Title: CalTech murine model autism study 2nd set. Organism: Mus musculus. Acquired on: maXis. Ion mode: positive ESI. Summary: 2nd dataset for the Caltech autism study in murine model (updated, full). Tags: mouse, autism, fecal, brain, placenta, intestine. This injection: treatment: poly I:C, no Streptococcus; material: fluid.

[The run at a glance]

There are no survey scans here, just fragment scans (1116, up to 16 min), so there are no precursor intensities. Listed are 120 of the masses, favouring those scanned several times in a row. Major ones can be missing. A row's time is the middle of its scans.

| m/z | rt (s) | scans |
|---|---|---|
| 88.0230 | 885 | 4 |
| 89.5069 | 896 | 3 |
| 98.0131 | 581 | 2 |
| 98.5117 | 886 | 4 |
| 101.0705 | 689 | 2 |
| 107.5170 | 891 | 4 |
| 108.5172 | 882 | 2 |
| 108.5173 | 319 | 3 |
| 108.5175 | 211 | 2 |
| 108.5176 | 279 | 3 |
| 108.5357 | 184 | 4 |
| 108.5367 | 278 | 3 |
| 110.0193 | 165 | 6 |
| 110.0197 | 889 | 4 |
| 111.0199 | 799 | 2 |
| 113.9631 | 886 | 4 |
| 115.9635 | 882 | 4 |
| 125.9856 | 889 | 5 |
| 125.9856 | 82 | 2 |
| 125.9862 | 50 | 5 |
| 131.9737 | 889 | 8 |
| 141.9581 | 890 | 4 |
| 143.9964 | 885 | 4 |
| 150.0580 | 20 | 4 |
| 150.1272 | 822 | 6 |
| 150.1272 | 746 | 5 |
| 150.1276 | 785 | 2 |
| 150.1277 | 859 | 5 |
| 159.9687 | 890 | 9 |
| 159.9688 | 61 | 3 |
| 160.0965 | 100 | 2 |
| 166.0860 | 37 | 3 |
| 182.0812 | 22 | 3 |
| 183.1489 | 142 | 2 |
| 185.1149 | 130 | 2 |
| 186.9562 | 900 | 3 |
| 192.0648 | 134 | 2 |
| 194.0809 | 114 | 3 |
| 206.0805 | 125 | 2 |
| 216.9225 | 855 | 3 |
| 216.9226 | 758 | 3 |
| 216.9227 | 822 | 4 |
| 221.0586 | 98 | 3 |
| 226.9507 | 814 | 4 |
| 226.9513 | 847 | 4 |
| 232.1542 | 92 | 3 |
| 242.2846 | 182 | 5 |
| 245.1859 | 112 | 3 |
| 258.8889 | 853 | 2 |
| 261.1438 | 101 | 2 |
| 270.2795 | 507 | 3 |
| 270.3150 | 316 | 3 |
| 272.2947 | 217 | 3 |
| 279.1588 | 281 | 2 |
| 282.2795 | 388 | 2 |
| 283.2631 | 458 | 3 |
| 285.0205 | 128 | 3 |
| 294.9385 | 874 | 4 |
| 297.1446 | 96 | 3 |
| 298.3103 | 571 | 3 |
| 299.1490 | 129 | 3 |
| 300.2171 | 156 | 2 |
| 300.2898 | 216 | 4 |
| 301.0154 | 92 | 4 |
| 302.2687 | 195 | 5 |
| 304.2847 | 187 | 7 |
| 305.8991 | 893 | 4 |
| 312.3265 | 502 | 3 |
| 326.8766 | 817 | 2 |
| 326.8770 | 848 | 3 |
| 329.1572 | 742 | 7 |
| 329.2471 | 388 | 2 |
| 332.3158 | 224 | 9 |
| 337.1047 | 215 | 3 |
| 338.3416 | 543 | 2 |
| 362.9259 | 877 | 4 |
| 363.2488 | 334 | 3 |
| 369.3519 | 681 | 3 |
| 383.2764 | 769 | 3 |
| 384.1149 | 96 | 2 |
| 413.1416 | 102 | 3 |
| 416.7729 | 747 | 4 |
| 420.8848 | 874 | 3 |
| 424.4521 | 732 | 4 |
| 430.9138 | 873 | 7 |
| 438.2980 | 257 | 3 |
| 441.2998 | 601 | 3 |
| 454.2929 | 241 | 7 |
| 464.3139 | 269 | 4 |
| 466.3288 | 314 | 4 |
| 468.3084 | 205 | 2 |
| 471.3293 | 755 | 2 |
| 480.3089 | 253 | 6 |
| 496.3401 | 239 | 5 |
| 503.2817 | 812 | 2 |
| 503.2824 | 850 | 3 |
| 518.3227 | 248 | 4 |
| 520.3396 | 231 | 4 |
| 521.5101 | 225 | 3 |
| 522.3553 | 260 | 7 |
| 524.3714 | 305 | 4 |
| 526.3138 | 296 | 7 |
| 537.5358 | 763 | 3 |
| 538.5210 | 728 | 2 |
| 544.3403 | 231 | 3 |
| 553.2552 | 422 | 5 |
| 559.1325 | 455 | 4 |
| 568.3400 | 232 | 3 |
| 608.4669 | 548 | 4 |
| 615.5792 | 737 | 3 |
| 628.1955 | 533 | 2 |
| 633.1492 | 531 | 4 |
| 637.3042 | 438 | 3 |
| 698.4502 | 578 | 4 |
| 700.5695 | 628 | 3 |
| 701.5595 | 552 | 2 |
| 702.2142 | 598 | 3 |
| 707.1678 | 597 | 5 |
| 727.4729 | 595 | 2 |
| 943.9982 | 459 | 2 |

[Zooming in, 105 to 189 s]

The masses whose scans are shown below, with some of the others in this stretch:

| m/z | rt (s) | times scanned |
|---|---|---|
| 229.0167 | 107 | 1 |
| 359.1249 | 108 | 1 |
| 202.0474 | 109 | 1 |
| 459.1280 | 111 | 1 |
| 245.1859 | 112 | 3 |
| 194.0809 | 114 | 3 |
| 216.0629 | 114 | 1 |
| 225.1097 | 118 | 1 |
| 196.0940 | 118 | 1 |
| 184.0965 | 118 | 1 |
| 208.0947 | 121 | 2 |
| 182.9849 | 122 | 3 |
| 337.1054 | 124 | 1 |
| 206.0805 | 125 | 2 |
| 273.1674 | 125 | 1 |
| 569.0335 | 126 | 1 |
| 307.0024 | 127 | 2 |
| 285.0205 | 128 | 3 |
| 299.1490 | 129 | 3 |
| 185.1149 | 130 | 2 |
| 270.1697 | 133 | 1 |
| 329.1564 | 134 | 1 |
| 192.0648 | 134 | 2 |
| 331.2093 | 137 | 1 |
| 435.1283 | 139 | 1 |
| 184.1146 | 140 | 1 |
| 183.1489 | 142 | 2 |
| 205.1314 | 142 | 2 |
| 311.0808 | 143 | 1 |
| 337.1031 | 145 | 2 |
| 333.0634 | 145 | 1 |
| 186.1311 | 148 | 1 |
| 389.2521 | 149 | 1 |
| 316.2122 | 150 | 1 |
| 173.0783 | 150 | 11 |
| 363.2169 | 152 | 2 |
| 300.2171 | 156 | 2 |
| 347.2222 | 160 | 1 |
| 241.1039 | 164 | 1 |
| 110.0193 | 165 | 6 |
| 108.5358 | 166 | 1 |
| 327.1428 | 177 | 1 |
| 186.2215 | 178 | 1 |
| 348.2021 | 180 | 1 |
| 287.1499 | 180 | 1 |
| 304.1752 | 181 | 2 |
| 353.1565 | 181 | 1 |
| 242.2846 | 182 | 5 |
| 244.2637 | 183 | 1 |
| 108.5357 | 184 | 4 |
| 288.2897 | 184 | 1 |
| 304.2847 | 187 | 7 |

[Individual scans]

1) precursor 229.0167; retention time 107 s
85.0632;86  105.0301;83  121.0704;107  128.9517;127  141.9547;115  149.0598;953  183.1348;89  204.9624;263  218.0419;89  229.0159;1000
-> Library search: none. No formula scored well. Neutral losses: SO3 to 149.0598.

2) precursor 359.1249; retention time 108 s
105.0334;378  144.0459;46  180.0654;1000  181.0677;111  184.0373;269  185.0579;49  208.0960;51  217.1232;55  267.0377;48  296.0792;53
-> The ion is C18H19N2O6+. (p = 0.99).
Annotated peaks: m/z 105.0334 C7H5O+; m/z 144.0459 C9H6NO+; m/z 180.0654 C9H10NO3+; m/z 184.0373 C8H8O5+•; m/z 208.0960 C11H14NO3+; m/z 217.1232 C14H17O2+

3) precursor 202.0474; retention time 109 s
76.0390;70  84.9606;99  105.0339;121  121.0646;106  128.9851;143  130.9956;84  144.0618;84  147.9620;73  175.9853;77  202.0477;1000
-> The ion is C9H9NNaO3+. Another ion of the same compound would help confirm this.

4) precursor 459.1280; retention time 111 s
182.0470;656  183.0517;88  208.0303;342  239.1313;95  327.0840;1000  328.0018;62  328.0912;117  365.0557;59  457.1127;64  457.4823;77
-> Ion formula probably C16H23N6O8S+. (p = 0.64).
Ranked candidates for C16H22N6O8S [M+H]+: CSc1nc(NC(=O)NC(C(=O)O)C(C)O)c2ncn(C3OC(CO)C(O)C3O)c2n1, p=0.44; not listed, p=0.56
Annotated peaks: m/z 365.0557 C14H13N4O6S+

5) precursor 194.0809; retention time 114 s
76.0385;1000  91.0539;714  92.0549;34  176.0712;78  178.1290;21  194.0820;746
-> Phenylacetylglycine, C10H11NO3, [M+H]+, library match (level 2). SMILES c1cccc(CC(=O)NCC(=O)O)c1 Regioisomers cannot be ruled out by MS2.
Annotated peaks: m/z 76.0385 C2H6NO2+; m/z 91.0539 C7H7+ benzyl/tropylium; m/z 176.0712 C10H10NO2+ (H2O lost); m/z 194.0820 C10H12NO3+ precursor

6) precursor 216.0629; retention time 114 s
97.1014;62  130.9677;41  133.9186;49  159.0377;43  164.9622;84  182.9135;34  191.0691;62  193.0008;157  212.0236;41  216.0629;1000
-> Appears at about the same time as scan 5, and together they fit one molecule, C10H11NO3, as [M+H]+ there and [M+Na]+ here. The ion is then C10H11NNaO3+.

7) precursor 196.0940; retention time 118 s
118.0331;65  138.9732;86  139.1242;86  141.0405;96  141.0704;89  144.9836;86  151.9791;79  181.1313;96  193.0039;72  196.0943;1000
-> The ion is C8H15NNaO3+. Another ion of the same compound would help confirm this.

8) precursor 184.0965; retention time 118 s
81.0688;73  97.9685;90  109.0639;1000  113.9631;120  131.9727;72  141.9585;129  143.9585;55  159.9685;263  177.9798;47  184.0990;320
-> The ion is C9H14NO3+. (p = 0.99). Class: Carboxylic acids and derivatives.
Annotated peaks: m/z 81.0688 C6H9+; m/z 109.0639 C7H9O+ (C2H5NO2 lost); m/z 184.0990 C9H14NO3+ precursor

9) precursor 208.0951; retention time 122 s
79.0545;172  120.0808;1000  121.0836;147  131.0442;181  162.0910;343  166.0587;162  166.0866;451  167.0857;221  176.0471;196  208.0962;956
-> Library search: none. No formula scored well.

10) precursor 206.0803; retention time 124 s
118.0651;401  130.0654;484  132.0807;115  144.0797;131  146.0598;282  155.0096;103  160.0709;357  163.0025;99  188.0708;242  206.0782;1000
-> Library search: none. No formula scored well. Neutral losses: H2O to 188.0708, C2H4O2 to 146.0598, C2H2O3 to 132.0807.

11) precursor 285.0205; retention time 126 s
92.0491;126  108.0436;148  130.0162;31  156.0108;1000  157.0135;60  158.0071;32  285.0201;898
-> [M+H]+ of C10H9ClN4O2S; best candidate, uncertain: Sulfachloropyridazine, Nc1ccc(S(=O)(=O)Nc2ccc(Cl)nn2)cc1. (p = 0.65). Class: Benzene and substituted derivatives.
Ranked candidates for C10H9ClN4O2S [M+H]+: Sulfachloropyridazine, Nc1ccc(S(=O)(=O)Nc2ccc(Cl)nn2)cc1, p=0.65; Sulfaclozine, Nc1ccc(S(=O)(=O)Nc2cncc(Cl)n2)cc1, p=0.04; not listed, p=0.31
Annotated peaks: m/z 92.0491 C6H6N+; m/z 108.0436 C6H6NO+; m/z 156.0108 C6H6NO2S+; m/z 285.0201 C10H10ClN4O2S+ precursor

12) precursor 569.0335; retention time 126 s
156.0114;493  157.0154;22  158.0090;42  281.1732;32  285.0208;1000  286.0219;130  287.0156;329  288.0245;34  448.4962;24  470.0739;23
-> Appears at about the same time as scan 11, and the two masses fit one molecule, C10H9ClN4O2S, as [M+H]+ there and [2M+H]+ here. The ion is then C20H19Cl2N8O4S2+.

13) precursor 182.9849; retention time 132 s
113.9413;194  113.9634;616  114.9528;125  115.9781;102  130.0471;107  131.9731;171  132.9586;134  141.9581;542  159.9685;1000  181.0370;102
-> Reads as inorganic or metal-containing ion. (p = 0.80)

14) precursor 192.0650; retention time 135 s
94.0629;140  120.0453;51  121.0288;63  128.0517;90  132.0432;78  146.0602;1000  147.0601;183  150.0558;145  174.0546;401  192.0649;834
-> Likely formula C10H9NO3 ([M+H]+, ion C10H10NO3+). A better scan would help confirm this. (p = 0.81).
Annotated peaks: m/z 120.0453 C7H6NO+ (C3H4O2 lost); m/z 121.0288 C7H5O2+ (C3H5NO lost); m/z 146.0602 C9H8NO+ (CH2O2 lost); m/z 150.0558 C8H8NO2+ (C2H2O lost); m/z 174.0546 C10H8NO2+ (H2O lost); m/z 192.0649 C10H10NO3+ precursor

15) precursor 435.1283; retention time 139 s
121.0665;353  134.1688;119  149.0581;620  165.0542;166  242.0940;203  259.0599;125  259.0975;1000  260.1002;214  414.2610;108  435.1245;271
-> Ion formula probably C21H23O10+. (p = 0.55).
Ranked candidates for C21H22O10 [M+H]+: O=C(CCc1cccc(OC2OC(C(=O)O)C(O)C(O)C2O)c1)c1cc(O)ccc1O, p=0.21; not listed, p=0.79
Annotated peaks: m/z 165.0542 C9H9O3+; m/z 242.0940 C15H14O3+•; m/z 259.0599 C14H11O5+; m/z 259.0975 C15H15O4+; m/z 435.1245 C21H23O10+ precursor

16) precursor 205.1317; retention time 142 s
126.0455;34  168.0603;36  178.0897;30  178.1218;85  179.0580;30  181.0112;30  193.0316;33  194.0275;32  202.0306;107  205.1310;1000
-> The ion is C10H18N2NaO+. Another ion of the same compound would help confirm this.

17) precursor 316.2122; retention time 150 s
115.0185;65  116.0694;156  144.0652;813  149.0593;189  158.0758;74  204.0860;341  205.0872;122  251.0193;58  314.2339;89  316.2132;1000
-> Likely formula C16H29NO5 ([M+H]+, ion C16H30NO5+). (p = 0.78).
Annotated peaks: m/z 144.0652 C6H10NO3+; m/z 149.0593 C9H9O2+; m/z 204.0860 C8H14NO5+

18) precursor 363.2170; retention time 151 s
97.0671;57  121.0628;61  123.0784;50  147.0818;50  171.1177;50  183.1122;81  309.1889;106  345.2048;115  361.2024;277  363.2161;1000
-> Likely formula C21H30O5 ([M+H]+, ion C21H31O5+).

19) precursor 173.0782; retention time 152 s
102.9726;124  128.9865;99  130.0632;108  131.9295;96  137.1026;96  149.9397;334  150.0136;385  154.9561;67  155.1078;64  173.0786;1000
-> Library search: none. No formula scored well. Neutral losses: HCl to 137.1026.

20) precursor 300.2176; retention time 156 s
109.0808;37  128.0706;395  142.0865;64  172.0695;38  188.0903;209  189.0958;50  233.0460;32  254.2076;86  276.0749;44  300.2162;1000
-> Likely formula C16H29NO4 ([M+H]+, ion C16H30NO4+). A better scan would help confirm this. (p = 0.73).
Annotated peaks: m/z 128.0706 C6H10NO2+; m/z 142.0865 C7H12NO2+; m/z 300.2162 C16H30NO4+ precursor

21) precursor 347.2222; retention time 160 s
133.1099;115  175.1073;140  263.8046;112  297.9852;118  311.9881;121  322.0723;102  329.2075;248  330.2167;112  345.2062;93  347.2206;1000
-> Ion formula probably C21H31O4+.

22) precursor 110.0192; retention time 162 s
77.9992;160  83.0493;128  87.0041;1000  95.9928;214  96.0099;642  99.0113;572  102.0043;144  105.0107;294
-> Reads as inorganic or metal-containing ion. (p = 0.81)

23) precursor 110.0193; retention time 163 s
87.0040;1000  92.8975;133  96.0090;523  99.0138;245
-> Reads as inorganic or metal-containing ion. A better scan would help confirm this. (p = 0.80)

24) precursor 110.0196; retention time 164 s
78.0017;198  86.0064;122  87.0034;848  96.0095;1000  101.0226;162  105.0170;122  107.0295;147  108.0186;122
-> Reads as inorganic or metal-containing ion. A better scan would help confirm this. (p = 0.79)

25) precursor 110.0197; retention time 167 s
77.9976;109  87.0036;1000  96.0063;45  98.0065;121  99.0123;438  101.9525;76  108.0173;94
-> Reads as inorganic or metal-containing ion. (p = 0.81)

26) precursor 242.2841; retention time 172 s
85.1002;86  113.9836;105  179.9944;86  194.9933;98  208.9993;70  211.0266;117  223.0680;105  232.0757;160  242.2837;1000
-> The ion is C16H36N+.

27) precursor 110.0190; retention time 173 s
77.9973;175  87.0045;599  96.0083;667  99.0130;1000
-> Reads as inorganic or metal-containing ion. A better scan would help confirm this. (p = 0.79)

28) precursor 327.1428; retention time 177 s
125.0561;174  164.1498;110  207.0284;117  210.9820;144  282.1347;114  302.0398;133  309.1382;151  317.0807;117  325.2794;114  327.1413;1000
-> Ion formula probably C14H24NaO7+. Another ion of the same compound would help confirm this.

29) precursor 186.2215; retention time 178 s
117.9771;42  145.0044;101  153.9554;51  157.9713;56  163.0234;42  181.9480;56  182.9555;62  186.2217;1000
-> Ion formula probably C12H28N+.

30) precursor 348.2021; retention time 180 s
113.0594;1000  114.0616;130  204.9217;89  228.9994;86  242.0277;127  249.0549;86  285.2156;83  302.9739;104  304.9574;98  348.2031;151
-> Ion formula probably C16H30NO7+. (p = 0.58).
Annotated peaks: m/z 113.0594 C6H9O2+; m/z 348.2031 C16H30NO7+ precursor

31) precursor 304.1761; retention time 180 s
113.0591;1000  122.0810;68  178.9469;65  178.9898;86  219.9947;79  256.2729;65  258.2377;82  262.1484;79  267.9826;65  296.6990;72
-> [M+NH4]+ of C14H22O6; best candidate, uncertain: C=C(C)C(=O)OCCOCCOCCOC(=O)C(=C)C. A better scan would help confirm this. (p = 0.68).
Ranked candidates for C14H22O6 [M+NH4]+: C=C(C)C(=O)OCCOCCOCCOC(=O)C(=C)C, p=0.68; not listed, p=0.32
Annotated peaks: m/z 113.0591 C6H9O2+

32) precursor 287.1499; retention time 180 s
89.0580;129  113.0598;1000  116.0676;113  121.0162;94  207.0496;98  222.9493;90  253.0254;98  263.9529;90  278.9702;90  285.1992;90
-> Comes out with scan 31, and the two masses fit one molecule, C14H22O6, as [M+NH4]+ there and [M+H]+ here. [M+H]+ of C14H22O6; best candidate, uncertain: C=C(C)C(=O)OCCOCCOCCOC(=O)C(=C)C. A better scan would help confirm this. (p = 0.68).
Ranked candidates for C14H22O6 [M+H]+: C=C(C)C(=O)OCCOCCOCCOC(=O)C(=C)C, p=0.68; not listed, p=0.32
Annotated peaks: m/z 113.0598 C6H9O2+

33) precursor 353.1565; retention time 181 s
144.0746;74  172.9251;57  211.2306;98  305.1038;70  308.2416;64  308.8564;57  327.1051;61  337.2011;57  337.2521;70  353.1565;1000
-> Ion formula probably C16H26NaO7+. Another ion of the same compound would help confirm this.

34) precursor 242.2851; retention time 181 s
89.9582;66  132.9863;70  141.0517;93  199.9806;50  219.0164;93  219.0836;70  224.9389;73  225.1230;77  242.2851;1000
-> Ion formula probably C16H36N+.

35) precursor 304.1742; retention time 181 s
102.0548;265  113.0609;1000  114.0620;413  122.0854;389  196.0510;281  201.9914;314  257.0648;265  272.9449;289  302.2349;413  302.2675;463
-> Ion formula probably C14H26NO6+. A better scan would help confirm this.

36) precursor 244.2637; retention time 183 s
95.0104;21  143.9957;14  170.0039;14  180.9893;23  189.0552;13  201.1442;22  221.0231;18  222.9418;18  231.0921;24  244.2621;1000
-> Ion formula probably C15H34NO+.

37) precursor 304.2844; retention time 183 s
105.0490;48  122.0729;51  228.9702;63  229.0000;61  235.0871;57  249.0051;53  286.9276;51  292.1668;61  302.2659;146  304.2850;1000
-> Ion formula probably C17H38NO3+. A better scan would help confirm this.

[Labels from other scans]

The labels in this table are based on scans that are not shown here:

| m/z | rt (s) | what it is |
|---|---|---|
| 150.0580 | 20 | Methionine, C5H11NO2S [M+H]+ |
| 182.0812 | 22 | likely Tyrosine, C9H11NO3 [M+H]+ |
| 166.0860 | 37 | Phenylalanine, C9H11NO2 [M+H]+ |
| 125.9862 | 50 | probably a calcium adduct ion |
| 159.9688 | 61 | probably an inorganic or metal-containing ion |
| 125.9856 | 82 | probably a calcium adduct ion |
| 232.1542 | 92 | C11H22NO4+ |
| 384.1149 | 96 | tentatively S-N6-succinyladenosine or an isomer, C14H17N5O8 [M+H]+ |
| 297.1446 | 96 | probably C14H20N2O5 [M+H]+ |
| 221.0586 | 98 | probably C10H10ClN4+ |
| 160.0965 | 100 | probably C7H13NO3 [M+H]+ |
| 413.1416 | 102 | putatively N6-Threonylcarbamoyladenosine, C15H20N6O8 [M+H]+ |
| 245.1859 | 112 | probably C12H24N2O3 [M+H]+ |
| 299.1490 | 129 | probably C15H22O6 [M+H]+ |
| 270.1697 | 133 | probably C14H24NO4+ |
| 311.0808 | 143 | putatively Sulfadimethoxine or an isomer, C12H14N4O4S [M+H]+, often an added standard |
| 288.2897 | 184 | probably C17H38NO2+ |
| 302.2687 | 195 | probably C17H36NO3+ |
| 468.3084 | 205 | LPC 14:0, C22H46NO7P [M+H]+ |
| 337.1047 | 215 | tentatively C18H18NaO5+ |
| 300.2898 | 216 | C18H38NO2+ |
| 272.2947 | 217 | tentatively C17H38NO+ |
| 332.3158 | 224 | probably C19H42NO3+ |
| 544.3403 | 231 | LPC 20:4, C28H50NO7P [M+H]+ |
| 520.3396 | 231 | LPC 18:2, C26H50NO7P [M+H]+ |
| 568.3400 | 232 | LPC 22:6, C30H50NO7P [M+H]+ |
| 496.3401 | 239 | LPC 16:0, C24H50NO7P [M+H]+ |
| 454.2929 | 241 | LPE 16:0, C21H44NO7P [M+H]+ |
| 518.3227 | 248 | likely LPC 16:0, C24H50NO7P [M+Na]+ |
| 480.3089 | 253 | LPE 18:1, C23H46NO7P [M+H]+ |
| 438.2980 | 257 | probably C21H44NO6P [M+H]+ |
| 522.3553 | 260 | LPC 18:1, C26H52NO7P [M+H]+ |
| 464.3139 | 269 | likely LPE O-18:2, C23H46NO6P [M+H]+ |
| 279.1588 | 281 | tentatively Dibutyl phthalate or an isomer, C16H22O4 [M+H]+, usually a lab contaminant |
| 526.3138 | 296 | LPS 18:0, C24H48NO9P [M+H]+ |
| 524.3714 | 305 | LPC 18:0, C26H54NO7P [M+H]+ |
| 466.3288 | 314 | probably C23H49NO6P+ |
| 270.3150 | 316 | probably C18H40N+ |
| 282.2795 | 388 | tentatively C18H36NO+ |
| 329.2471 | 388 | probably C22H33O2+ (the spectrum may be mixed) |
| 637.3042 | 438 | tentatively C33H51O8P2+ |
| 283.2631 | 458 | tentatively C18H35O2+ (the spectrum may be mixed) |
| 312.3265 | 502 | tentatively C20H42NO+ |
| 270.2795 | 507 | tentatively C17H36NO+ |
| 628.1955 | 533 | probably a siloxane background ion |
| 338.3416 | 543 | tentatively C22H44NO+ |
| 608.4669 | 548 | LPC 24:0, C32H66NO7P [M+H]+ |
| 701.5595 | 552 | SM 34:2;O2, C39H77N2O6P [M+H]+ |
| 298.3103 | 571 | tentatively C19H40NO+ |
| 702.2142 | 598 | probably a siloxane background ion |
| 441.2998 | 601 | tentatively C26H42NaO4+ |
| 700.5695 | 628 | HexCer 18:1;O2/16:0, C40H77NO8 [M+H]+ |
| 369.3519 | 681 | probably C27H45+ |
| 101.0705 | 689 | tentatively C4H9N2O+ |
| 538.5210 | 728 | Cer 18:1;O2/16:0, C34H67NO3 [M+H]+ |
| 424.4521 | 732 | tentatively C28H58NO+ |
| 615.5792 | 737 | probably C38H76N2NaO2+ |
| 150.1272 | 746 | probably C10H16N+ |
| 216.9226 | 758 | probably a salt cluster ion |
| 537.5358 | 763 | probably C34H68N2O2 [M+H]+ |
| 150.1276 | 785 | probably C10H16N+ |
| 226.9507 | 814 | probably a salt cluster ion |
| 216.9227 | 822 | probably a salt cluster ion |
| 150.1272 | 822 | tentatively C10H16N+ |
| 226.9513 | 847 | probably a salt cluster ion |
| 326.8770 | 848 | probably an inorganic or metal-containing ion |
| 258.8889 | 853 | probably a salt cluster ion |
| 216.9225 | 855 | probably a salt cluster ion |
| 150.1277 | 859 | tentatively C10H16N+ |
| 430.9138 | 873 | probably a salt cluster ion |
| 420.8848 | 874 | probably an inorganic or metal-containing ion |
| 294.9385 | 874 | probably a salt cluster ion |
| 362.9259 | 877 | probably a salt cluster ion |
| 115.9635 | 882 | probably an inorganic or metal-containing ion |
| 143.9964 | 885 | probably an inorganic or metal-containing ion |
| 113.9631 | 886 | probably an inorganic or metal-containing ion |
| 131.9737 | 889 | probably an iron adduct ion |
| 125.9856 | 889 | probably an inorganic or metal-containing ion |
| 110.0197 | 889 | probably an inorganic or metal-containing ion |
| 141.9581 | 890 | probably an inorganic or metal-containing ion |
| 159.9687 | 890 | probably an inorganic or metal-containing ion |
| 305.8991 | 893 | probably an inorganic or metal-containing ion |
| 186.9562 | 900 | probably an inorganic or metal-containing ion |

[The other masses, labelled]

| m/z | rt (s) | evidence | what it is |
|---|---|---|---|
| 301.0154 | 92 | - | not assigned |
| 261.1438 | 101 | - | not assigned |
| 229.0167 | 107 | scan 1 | not assigned |
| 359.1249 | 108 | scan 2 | C18H19N2O6+ |
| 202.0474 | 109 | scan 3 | probably C9H9NNaO3+ |
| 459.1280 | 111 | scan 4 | tentatively C16H23N6O8S+ |
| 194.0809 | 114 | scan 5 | putatively Phenylacetylglycine, C10H11NO3 [M+H]+ |
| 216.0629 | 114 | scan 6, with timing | probably [M+Na]+ of the molecule that gives 194.0809 (putatively Phenylacetylglycine) |
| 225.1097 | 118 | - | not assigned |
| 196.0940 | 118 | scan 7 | probably C8H15NNaO3+ |
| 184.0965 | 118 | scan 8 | C9H14NO3+ |
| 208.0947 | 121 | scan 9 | not assigned |
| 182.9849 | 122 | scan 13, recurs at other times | probably an inorganic or metal-containing ion (perhaps background, or a peak's tail) |
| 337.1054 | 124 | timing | probably [M+K]+ of the molecule that gives 299.1490 (C15H22O6) |
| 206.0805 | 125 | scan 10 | not assigned |
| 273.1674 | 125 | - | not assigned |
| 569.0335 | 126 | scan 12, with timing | probably [2M+H]+ of the molecule that gives 285.0205 (tentatively Sulfachloropyridazine), often an added standard |
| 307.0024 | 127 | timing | probably [M+Na]+ of the molecule that gives 285.0205 (tentatively Sulfachloropyridazine), often an added standard |
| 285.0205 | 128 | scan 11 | tentatively Sulfachloropyridazine, C10H9ClN4O2S [M+H]+, often an added standard |
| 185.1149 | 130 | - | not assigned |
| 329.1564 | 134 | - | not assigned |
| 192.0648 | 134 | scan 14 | probably C10H9NO3 [M+H]+ |
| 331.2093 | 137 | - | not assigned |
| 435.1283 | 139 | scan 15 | tentatively C21H23O10+ |
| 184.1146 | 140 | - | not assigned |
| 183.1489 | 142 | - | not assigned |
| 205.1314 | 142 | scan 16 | probably C10H18N2NaO+ |
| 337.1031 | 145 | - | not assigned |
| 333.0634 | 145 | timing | probably [M+Na]+ of the molecule that gives 311.0808 (putatively Sulfadimethoxine or an isomer), often an added standard |
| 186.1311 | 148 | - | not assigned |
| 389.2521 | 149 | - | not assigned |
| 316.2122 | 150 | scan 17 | probably C16H29NO5 [M+H]+ |
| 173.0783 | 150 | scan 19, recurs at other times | not assigned (perhaps background, or a peak's tail) |
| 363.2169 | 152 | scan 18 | probably C21H30O5 [M+H]+ |
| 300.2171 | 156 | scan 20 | probably C16H29NO4 [M+H]+ |
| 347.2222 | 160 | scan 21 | tentatively C21H31O4+ |
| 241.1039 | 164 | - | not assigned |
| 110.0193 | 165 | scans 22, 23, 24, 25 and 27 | probably an inorganic or metal-containing ion |
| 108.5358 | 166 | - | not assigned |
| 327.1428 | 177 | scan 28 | tentatively C14H24NaO7+ |
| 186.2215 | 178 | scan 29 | tentatively C12H28N+ |
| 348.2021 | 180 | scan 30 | tentatively C16H30NO7+ |
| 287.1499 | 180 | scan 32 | tentatively C=C(C)C(=O)OCCOCCOCCOC(=O)C(=C)C, C14H22O6 [M+H]+, usually a lab contaminant |
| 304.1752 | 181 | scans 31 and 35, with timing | probably [M+NH4]+ of the molecule that gives 287.1499 (tentatively C=C(C)C(=O)OCCOCCOCCOC(=O)C(=C)C), usually a lab contaminant |
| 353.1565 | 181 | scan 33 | tentatively C16H26NaO7+ |
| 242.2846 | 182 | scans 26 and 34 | probably C16H36N+ |
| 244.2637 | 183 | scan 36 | tentatively C15H34NO+ |
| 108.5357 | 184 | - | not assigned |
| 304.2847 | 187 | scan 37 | tentatively C17H38NO3+ |
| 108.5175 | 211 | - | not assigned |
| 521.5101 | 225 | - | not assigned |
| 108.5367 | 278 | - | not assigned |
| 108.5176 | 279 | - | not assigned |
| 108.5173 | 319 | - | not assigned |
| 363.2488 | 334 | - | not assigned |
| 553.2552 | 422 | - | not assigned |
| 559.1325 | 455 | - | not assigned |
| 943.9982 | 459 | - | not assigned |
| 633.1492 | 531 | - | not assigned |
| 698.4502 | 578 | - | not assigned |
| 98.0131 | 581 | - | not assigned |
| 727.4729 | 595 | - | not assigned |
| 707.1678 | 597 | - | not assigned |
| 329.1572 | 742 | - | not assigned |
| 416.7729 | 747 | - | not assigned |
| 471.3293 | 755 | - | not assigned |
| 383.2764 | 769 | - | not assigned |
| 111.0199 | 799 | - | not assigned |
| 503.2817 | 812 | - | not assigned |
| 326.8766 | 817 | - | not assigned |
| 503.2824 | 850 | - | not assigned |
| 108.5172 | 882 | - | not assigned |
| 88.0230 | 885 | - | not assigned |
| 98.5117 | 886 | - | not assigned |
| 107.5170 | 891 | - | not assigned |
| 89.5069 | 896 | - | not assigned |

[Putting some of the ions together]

- At 114 s, 2 masses probably come from one molecule, putatively Phenylacetylglycine (C10H11NO3): 194.0809 [M+H]+ and 216.0629 [M+Na]+.
- At 128 s, 3 masses probably come from one molecule, tentatively Sulfachloropyridazine (C10H9ClN4O2S), often an added standard: 285.0205 [M+H]+, 307.0024 [M+Na]+ and 569.0335 [2M+H]+.
- At 129 s, 2 masses probably come from one molecule, C15H22O6: 299.1490 [M+H]+ and 337.1054 [M+K]+.
- At 143 s, 2 masses probably come from one molecule, putatively Sulfadimethoxine or an isomer (C12H14N4O4S), often an added standard: 311.0808 [M+H]+ and 333.0634 [M+Na]+.
- At 180 s, 2 masses probably come from one molecule, tentatively C=C(C)C(=O)OCCOCCOCCOC(=O)C(=C)C (C14H22O6), usually a lab contaminant: 287.1499 [M+H]+ and 304.1752 [M+NH4]+.